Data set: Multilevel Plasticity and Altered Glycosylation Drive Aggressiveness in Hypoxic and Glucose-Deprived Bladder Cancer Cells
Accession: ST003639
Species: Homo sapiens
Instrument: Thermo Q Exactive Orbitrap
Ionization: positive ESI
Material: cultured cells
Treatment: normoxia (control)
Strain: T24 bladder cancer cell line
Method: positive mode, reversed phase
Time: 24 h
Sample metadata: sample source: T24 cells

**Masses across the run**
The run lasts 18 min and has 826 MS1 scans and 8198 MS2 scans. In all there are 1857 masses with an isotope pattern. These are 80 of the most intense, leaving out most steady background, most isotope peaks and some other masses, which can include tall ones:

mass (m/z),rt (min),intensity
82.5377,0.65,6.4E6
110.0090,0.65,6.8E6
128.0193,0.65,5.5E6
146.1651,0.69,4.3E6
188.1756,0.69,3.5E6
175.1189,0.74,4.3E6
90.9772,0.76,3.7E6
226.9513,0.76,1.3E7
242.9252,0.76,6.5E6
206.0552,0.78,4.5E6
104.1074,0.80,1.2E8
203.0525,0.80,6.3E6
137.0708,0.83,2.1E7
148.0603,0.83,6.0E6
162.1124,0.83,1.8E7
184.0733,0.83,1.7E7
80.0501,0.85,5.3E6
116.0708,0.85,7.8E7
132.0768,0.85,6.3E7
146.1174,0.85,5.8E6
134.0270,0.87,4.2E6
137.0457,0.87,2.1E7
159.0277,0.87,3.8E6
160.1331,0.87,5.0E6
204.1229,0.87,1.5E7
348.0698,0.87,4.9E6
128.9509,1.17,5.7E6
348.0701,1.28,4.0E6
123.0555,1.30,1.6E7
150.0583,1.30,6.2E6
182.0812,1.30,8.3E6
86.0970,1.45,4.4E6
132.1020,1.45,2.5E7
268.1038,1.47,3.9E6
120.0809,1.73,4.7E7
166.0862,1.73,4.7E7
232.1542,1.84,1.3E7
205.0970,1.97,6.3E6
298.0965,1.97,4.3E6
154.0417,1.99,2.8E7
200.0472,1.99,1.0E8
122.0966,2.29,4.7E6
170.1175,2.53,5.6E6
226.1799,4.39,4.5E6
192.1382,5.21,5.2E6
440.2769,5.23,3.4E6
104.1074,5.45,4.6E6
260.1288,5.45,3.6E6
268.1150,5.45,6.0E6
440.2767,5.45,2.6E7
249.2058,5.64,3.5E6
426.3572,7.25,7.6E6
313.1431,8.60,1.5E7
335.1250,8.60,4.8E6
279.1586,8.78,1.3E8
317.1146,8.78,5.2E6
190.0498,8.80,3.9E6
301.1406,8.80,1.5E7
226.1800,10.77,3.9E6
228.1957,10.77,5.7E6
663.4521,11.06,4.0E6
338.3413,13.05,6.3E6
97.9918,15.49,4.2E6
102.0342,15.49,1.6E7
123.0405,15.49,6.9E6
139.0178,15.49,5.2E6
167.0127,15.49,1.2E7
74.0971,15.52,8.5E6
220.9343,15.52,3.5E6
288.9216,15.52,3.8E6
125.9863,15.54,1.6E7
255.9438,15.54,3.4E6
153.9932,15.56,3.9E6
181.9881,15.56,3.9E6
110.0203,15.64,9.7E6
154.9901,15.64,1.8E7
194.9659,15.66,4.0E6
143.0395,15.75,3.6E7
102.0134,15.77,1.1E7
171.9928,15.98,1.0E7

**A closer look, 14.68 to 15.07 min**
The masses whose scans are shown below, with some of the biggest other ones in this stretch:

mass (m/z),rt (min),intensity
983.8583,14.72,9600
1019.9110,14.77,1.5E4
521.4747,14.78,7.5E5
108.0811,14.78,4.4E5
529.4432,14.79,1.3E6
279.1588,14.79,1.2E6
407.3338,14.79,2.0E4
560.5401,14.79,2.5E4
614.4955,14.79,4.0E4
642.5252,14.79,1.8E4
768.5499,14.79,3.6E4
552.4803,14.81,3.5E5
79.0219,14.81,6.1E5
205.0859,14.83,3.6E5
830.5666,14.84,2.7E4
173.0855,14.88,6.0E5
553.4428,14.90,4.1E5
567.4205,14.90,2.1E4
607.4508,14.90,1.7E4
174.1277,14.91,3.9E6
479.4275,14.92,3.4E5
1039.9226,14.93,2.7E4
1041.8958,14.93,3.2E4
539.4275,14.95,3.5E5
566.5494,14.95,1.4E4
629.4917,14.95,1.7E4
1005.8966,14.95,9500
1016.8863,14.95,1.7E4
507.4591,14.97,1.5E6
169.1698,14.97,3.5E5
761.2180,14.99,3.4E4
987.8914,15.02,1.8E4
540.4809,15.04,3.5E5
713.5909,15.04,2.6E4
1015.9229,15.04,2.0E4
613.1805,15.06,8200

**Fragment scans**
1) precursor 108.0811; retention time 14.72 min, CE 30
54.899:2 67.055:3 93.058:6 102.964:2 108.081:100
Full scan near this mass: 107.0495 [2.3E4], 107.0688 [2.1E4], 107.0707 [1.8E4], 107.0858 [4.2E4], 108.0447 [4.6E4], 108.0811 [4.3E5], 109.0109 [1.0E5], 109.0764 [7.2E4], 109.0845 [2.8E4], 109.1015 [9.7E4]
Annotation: The ion is C7H10N+. This scan alone may not settle the call.
Fragment ions:
- m/z 108.081 C7H10N+ (precursor)
- m/z 93.058 C6H7N+•
- m/z 67.055 C5H7+ (loss of C2H3N)

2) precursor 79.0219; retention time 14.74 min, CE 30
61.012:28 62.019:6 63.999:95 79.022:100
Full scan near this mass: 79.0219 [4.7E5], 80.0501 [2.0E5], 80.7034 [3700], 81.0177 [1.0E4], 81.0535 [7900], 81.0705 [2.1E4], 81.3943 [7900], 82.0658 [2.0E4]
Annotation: Best ion formula, uncertain: C2H7OS+.
Fragment ions:
- m/z 79.022 C2H7OS+ (precursor)
- m/z 61.012 C2H5S+ (loss of H2O)
Structure candidates for C2H6OS [M+H]+, most likely first:
- Dimethyl sulfoxide, C[S+](C)[O-]: 41%
- 2-Mercaptoethanol, OCCS: 4%
- other: 55%

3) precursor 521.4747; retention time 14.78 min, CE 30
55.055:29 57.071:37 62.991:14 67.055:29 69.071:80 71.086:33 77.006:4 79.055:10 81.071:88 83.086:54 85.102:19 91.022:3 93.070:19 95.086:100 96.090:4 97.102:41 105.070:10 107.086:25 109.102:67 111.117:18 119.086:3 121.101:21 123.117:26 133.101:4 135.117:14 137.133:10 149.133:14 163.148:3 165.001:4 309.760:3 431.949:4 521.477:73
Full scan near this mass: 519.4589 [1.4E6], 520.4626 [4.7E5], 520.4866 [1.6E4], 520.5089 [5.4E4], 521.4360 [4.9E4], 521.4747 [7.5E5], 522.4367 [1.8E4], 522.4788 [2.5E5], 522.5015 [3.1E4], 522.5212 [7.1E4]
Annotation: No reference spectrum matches. Candidate ion formulas, none certain: C34H65OS+ 0.52. Under C34H65OS+: fragments: 149.133 C11H17+, 137.133 C10H17+, 135.117 C10H15+, 123.117 C9H15+, 121.101 C9H13+, 111.117 C8H15+, 109.102 C8H13+, 107.086 C8H11+, 105.070 C8H9+, 97.102 C7H13+, 95.086 C7H11+, 93.070 C7H9+, 85.102 C6H13+, 83.086 C6H11+, 81.071 C6H9+, 79.055 C6H7+, 71.086 C5H11+, 69.071 C5H9+, 67.055 C5H7+, 62.991 CH3OS+, 57.071 C4H9+, 55.055 C4H7+.

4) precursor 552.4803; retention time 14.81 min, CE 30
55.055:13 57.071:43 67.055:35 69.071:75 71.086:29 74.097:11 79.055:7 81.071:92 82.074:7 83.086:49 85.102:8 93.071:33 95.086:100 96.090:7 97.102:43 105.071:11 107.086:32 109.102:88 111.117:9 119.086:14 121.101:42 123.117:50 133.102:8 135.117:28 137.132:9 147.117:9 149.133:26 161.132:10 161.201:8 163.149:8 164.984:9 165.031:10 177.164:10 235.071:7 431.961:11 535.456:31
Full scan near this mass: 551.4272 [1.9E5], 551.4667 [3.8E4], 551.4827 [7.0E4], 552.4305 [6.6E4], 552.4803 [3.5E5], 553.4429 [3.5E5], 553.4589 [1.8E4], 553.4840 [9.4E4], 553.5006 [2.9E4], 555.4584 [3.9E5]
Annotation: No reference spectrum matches. Candidate ion formulas, none certain: C34H66NO2S+ 0.59. Under C34H66NO2S+: fragments: 535.456 C34H63O2S+, 177.164 C13H21+, 163.149 C12H19+, 149.133 C11H17+, 147.117 C11H15+, 137.132 C10H17+, 135.117 C10H15+, 133.102 C10H13+, 123.117 C9H15+, 121.101 C9H13+, 119.086 C9H11+, 111.117 C8H15+, 109.102 C8H13+, 107.086 C8H11+, 105.071 C8H9+, 97.102 C7H13+, 95.086 C7H11+, 93.071 C7H9+, 85.102 C6H13+, 83.086 C6H11+, 81.071 C6H9+, 79.055 C6H7+, 74.097 C4H12N+, 71.086 C5H11+, 69.071 C5H9+, 67.055 C5H7+, 57.071 C4H9+, 55.055 C4H7+. Precursor loses NH3 to 535.456.

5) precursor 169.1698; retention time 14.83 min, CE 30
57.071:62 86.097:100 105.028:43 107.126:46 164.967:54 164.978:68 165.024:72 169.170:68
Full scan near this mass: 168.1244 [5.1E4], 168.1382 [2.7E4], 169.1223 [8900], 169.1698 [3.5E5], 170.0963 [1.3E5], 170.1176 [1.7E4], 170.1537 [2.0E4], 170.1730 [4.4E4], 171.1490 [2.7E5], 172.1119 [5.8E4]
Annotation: Best ion formula, uncertain: C10H21N2+. Some main peaks are unassigned, so the spectrum may be mixed.

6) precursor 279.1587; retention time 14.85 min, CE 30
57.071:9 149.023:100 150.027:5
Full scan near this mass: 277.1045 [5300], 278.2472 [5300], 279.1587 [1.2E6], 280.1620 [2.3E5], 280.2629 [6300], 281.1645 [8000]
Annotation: [M+H]+ of C16H22O4; a weak lead is Dibutyl phthalate, CCCCOC(=O)c1ccccc1C(=O)OCCCC or something close to it. Class: Benzene and substituted derivatives.
Fragment ions:
- m/z 149.023 C8H5O3+ (loss of C8H18O)
- m/z 57.071 C4H9+

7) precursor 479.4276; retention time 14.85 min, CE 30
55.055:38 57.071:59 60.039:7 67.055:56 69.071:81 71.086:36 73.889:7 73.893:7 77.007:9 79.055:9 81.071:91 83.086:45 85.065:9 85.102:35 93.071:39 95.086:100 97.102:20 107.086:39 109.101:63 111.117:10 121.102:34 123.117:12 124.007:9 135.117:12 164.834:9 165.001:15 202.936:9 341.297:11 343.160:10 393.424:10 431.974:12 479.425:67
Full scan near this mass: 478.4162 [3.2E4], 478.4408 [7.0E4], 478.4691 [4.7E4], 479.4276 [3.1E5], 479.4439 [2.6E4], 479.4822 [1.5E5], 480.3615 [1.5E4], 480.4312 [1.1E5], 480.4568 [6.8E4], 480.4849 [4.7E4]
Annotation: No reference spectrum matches. Candidate ion formulas, none certain: C31H59OS+ 0.34. Fragments with one fitting formula: 135.117 C10H15+, 121.102 C9H13+, 111.117 C8H15+, 109.101 C8H13+, 107.086 C8H11+, 97.102 C7H13+, 95.086 C7H11+, 93.071 C7H9+, 85.102 C6H13+, 85.065 C5H9O+, 83.086 C6H11+, 81.071 C6H9+, 79.055 C6H7+, 71.086 C5H11+, 69.071 C5H9+, 67.055 C5H7+, 57.071 C4H9+, 55.055 C4H7+.

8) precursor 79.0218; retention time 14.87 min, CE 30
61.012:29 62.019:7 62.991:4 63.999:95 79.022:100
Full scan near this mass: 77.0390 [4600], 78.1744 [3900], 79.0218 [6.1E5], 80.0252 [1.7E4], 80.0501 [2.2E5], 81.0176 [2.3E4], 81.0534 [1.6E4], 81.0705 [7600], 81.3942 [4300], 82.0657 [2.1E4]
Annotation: Best ion formula, uncertain: C2H7OS+.
Fragment ions:
- m/z 79.022 C2H7OS+ (precursor)
- m/z 62.991 CH3OS+ (loss of CH4)
- m/z 61.012 C2H5S+ (loss of H2O)
Structure candidates for C2H6OS [M+H]+, most likely first:
- Dimethyl sulfoxide, C[S+](C)[O-]: 41%
- 2-Mercaptoethanol, OCCS: 4%
- other: 55%

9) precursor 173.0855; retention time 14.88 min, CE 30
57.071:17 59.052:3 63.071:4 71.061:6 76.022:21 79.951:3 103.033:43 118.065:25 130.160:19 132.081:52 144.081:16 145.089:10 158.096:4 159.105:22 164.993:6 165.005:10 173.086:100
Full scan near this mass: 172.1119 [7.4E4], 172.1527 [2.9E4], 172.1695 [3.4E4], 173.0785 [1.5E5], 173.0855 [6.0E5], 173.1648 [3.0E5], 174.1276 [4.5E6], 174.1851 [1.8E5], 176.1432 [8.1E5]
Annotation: Best ion formula, uncertain: C6H13N4S+.

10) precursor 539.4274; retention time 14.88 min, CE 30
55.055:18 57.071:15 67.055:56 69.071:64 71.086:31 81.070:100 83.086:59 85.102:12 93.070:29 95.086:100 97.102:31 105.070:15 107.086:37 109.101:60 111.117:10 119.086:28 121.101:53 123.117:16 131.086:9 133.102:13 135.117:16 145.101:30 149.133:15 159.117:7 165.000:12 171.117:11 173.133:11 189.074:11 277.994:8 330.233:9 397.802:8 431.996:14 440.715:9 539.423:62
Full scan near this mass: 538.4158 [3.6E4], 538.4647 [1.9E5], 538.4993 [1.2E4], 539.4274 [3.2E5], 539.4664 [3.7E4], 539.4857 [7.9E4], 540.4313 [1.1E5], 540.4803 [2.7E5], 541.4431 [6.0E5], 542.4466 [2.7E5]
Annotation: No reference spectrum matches. No formula scored well. Fragments with one fitting formula: 173.133 C13H17+, 159.117 C12H15+, 149.133 C11H17+, 145.101 C11H13+, 135.117 C10H15+, 133.102 C10H13+, 131.086 C10H11+, 123.117 C9H15+, 121.101 C9H13+, 119.086 C9H11+, 111.117 C8H15+, 109.101 C8H13+, 107.086 C8H11+, 105.070 C8H9+, 97.102 C7H13+, 95.086 C7H11+, 93.070 C7H9+, 85.102 C6H13+, 83.086 C6H11+, 81.070 C6H9+, 71.086 C5H11+, 69.071 C5H9+, 67.055 C5H7+, 57.071 C4H9+, 55.055 C4H7+.

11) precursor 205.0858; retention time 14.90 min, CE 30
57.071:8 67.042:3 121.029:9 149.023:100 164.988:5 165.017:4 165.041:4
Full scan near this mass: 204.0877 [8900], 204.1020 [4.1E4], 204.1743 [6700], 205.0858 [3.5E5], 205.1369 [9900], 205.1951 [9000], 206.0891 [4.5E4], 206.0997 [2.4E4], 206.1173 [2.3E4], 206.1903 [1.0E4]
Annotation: [M+H-H2O]+ of C12H14O4; probably Monobutyl phthalate, CCCCOC(=O)c1ccccc1C(=O)O or a near isomer.
Fragment ions:
- m/z 149.023 C8H5O3+ (loss of C4H8)
- m/z 121.029 C7H5O2+ (loss of C5H8O)
- m/z 57.071 C4H9+ (loss of C8H4O3)
Structure candidates for C12H14O4 [M+H-H2O]+, most likely first:
- Monobutyl phthalate, CCCCOC(=O)c1ccccc1C(=O)O: 41%
- other: 59%

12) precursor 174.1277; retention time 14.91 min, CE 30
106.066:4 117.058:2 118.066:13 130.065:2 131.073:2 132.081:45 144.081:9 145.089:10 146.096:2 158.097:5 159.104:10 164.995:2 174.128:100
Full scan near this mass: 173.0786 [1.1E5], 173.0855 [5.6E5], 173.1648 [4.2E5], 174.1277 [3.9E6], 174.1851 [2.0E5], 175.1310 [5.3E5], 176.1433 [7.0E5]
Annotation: Likely 2,2,4-Trimethyl-1,2-dihydroquinoline, CC1=CC(C)(C)Nc2ccccc21 (C12H15N, [M+H]+).
Fragment ions:
- m/z 174.128 C12H16N+ (precursor)
- m/z 159.104 C11H13N+•
- m/z 158.097 C11H12N+ (loss of CH4)
- m/z 146.096 C10H12N+ (loss of C2H4)
- m/z 145.089 C10H11N+•
- m/z 144.081 C10H10N+ (loss of C2H6)
- m/z 132.081 C9H10N+ (loss of C3H6)
- m/z 118.066 C8H8N+ (loss of C4H8)
- m/z 106.066 C7H8N+ (loss of C5H8)
Structure candidates for C12H15N [M+H]+, most likely first:
- 2,2,4-Trimethyl-1,2-dihydroquinoline, CC1=CC(C)(C)Nc2ccccc21: 88%
- other: 12%

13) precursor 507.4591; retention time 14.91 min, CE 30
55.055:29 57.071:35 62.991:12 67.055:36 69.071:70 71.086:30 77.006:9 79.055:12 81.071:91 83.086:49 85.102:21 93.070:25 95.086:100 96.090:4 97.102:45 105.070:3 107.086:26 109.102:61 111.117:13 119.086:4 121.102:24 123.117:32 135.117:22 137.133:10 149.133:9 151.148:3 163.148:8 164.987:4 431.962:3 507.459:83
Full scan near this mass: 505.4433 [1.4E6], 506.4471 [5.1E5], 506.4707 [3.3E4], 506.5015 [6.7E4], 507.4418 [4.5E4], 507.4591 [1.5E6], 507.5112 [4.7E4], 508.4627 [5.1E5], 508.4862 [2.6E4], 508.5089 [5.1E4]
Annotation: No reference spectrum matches. Candidate ion formulas, none certain: C33H63OS+ 0.52. Under C33H63OS+: peaks explained: 163.148 C12H19+, 149.133 C11H17+, 137.133 C10H17+, 135.117 C10H15+, 123.117 C9H15+, 121.102 C9H13+, 111.117 C8H15+, 109.102 C8H13+, 107.086 C8H11+, 97.102 C7H13+, 95.086 C7H11+, 93.070 C7H9+, 85.102 C6H13+, 83.086 C6H11+, 81.071 C6H9+, 79.055 C6H7+, 77.006 C2H5OS+, 71.086 C5H11+, 69.071 C5H9+, 67.055 C5H7+, 62.991 CH3OS+, 57.071 C4H9+, 55.055 C4H7+.

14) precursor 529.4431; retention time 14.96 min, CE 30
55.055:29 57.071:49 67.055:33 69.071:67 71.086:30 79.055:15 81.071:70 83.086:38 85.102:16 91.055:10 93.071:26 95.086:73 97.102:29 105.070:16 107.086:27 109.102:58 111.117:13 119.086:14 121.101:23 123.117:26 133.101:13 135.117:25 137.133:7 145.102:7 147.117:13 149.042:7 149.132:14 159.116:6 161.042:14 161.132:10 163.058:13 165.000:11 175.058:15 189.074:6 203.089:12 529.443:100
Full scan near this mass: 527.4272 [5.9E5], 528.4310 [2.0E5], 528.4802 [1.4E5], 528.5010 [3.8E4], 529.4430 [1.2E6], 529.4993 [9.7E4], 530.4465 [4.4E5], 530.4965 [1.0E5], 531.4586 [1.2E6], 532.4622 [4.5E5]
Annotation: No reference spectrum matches. No formula scored well. Fragments with one fitting formula: 161.132 C12H17+, 149.132 C11H17+, 147.117 C11H15+, 145.102 C11H13+, 137.133 C10H17+, 135.117 C10H15+, 133.101 C10H13+, 123.117 C9H15+, 121.101 C9H13+, 119.086 C9H11+, 111.117 C8H15+, 109.102 C8H13+, 107.086 C8H11+, 105.070 C8H9+, 97.102 C7H13+, 95.086 C7H11+, 93.071 C7H9+, 91.055 C7H7+, 85.102 C6H13+, 83.086 C6H11+, 81.071 C6H9+, 79.055 C6H7+, 71.086 C5H11+, 69.071 C5H9+, 67.055 C5H7+, 57.071 C4H9+, 55.055 C4H7+.

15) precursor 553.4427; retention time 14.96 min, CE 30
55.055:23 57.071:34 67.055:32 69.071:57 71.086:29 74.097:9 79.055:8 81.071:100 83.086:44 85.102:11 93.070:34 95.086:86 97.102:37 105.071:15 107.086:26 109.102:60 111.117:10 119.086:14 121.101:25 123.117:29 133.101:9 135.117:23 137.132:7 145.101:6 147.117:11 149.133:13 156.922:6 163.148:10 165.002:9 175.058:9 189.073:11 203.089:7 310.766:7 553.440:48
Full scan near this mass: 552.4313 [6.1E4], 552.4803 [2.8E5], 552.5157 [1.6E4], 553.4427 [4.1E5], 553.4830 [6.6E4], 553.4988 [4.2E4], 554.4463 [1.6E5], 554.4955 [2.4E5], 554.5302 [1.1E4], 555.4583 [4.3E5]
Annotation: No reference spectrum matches. No formula scored well. Fragments with one fitting formula: 149.133 C11H17+, 147.117 C11H15+, 137.132 C10H17+, 135.117 C10H15+, 133.101 C10H13+, 123.117 C9H15+, 121.101 C9H13+, 119.086 C9H11+, 111.117 C8H15+, 109.102 C8H13+, 107.086 C8H11+, 105.071 C8H9+, 97.102 C7H13+, 95.086 C7H11+, 93.070 C7H9+, 85.102 C6H13+, 83.086 C6H11+, 81.071 C6H9+, 79.055 C6H7+, 74.097 C4H12N+, 71.086 C5H11+, 69.071 C5H9+, 67.055 C5H7+, 57.071 C4H9+, 55.055 C4H7+.

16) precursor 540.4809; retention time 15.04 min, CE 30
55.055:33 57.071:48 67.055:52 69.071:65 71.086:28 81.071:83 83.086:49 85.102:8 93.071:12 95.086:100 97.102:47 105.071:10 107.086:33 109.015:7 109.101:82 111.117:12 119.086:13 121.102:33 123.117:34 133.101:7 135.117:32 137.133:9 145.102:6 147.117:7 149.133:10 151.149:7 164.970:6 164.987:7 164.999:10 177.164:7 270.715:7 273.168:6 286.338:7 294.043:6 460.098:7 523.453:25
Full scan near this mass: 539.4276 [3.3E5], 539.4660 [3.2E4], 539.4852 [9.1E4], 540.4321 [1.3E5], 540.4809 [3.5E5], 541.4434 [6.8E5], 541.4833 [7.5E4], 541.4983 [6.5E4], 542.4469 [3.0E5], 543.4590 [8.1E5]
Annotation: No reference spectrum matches. Candidate ion formulas, none certain: C33H66NO2S+ 0.57. Under C33H66NO2S+: assigned product ions: 177.164 C13H21+, 151.149 C11H19+, 149.133 C11H17+, 147.117 C11H15+, 145.102 C11H13+, 137.133 C10H17+, 135.117 C10H15+, 133.101 C10H13+, 123.117 C9H15+, 121.102 C9H13+, 119.086 C9H11+, 111.117 C8H15+, 109.101 C8H13+, 107.086 C8H11+, 105.071 C8H9+, 97.102 C7H13+, 95.086 C7H11+, 93.071 C7H9+, 85.102 C6H13+, 83.086 C6H11+, 81.071 C6H9+, 71.086 C5H11+, 69.071 C5H9+, 67.055 C5H7+, 57.071 C4H9+, 55.055 C4H7+.

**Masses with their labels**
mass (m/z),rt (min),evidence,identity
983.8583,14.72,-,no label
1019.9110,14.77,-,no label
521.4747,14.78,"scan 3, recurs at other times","no label (perhaps background, or a peak's tail)"
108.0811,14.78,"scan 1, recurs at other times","probably C7H10N+ (perhaps background, or a peak's tail)"
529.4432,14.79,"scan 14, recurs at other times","no label (perhaps background, or a peak's tail)"
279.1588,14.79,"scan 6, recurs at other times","tentatively Dibutyl phthalate or an isomer, C16H22O4 [M+H]+, usually a lab contaminant (perhaps background, or a peak's tail)"
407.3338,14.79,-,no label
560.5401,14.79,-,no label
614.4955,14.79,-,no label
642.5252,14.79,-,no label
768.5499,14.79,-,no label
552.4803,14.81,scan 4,no label
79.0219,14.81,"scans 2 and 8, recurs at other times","tentatively C2H7OS+ (perhaps background, or a peak's tail)"
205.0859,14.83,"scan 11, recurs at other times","likely Monobutyl phthalate or an isomer, C12H14O4 [M+H-H2O]+, usually a lab contaminant (perhaps background, or a peak's tail)"
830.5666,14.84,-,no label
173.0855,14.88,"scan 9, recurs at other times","tentatively C6H13N4S+ (perhaps background, or a peak's tail)"
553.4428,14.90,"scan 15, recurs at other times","no label (perhaps background, or a peak's tail)"
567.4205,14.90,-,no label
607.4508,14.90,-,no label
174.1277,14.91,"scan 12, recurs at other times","likely 2,2,4-Trimethyl-1,2-dihydroquinoline, C12H15N [M+H]+, usually a lab contaminant (perhaps background, or a peak's tail)"
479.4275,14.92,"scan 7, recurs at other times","no label (perhaps background, or a peak's tail)"
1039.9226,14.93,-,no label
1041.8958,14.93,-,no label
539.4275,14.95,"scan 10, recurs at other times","no label (perhaps background, or a peak's tail)"
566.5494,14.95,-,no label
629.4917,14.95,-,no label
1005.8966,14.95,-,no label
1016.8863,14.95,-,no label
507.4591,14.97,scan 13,no label
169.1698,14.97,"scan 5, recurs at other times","tentatively C10H21N2+ (the spectrum may be mixed) (perhaps background, or a peak's tail)"
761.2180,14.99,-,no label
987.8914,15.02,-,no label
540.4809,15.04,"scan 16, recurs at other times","no label (perhaps background, or a peak's tail)"
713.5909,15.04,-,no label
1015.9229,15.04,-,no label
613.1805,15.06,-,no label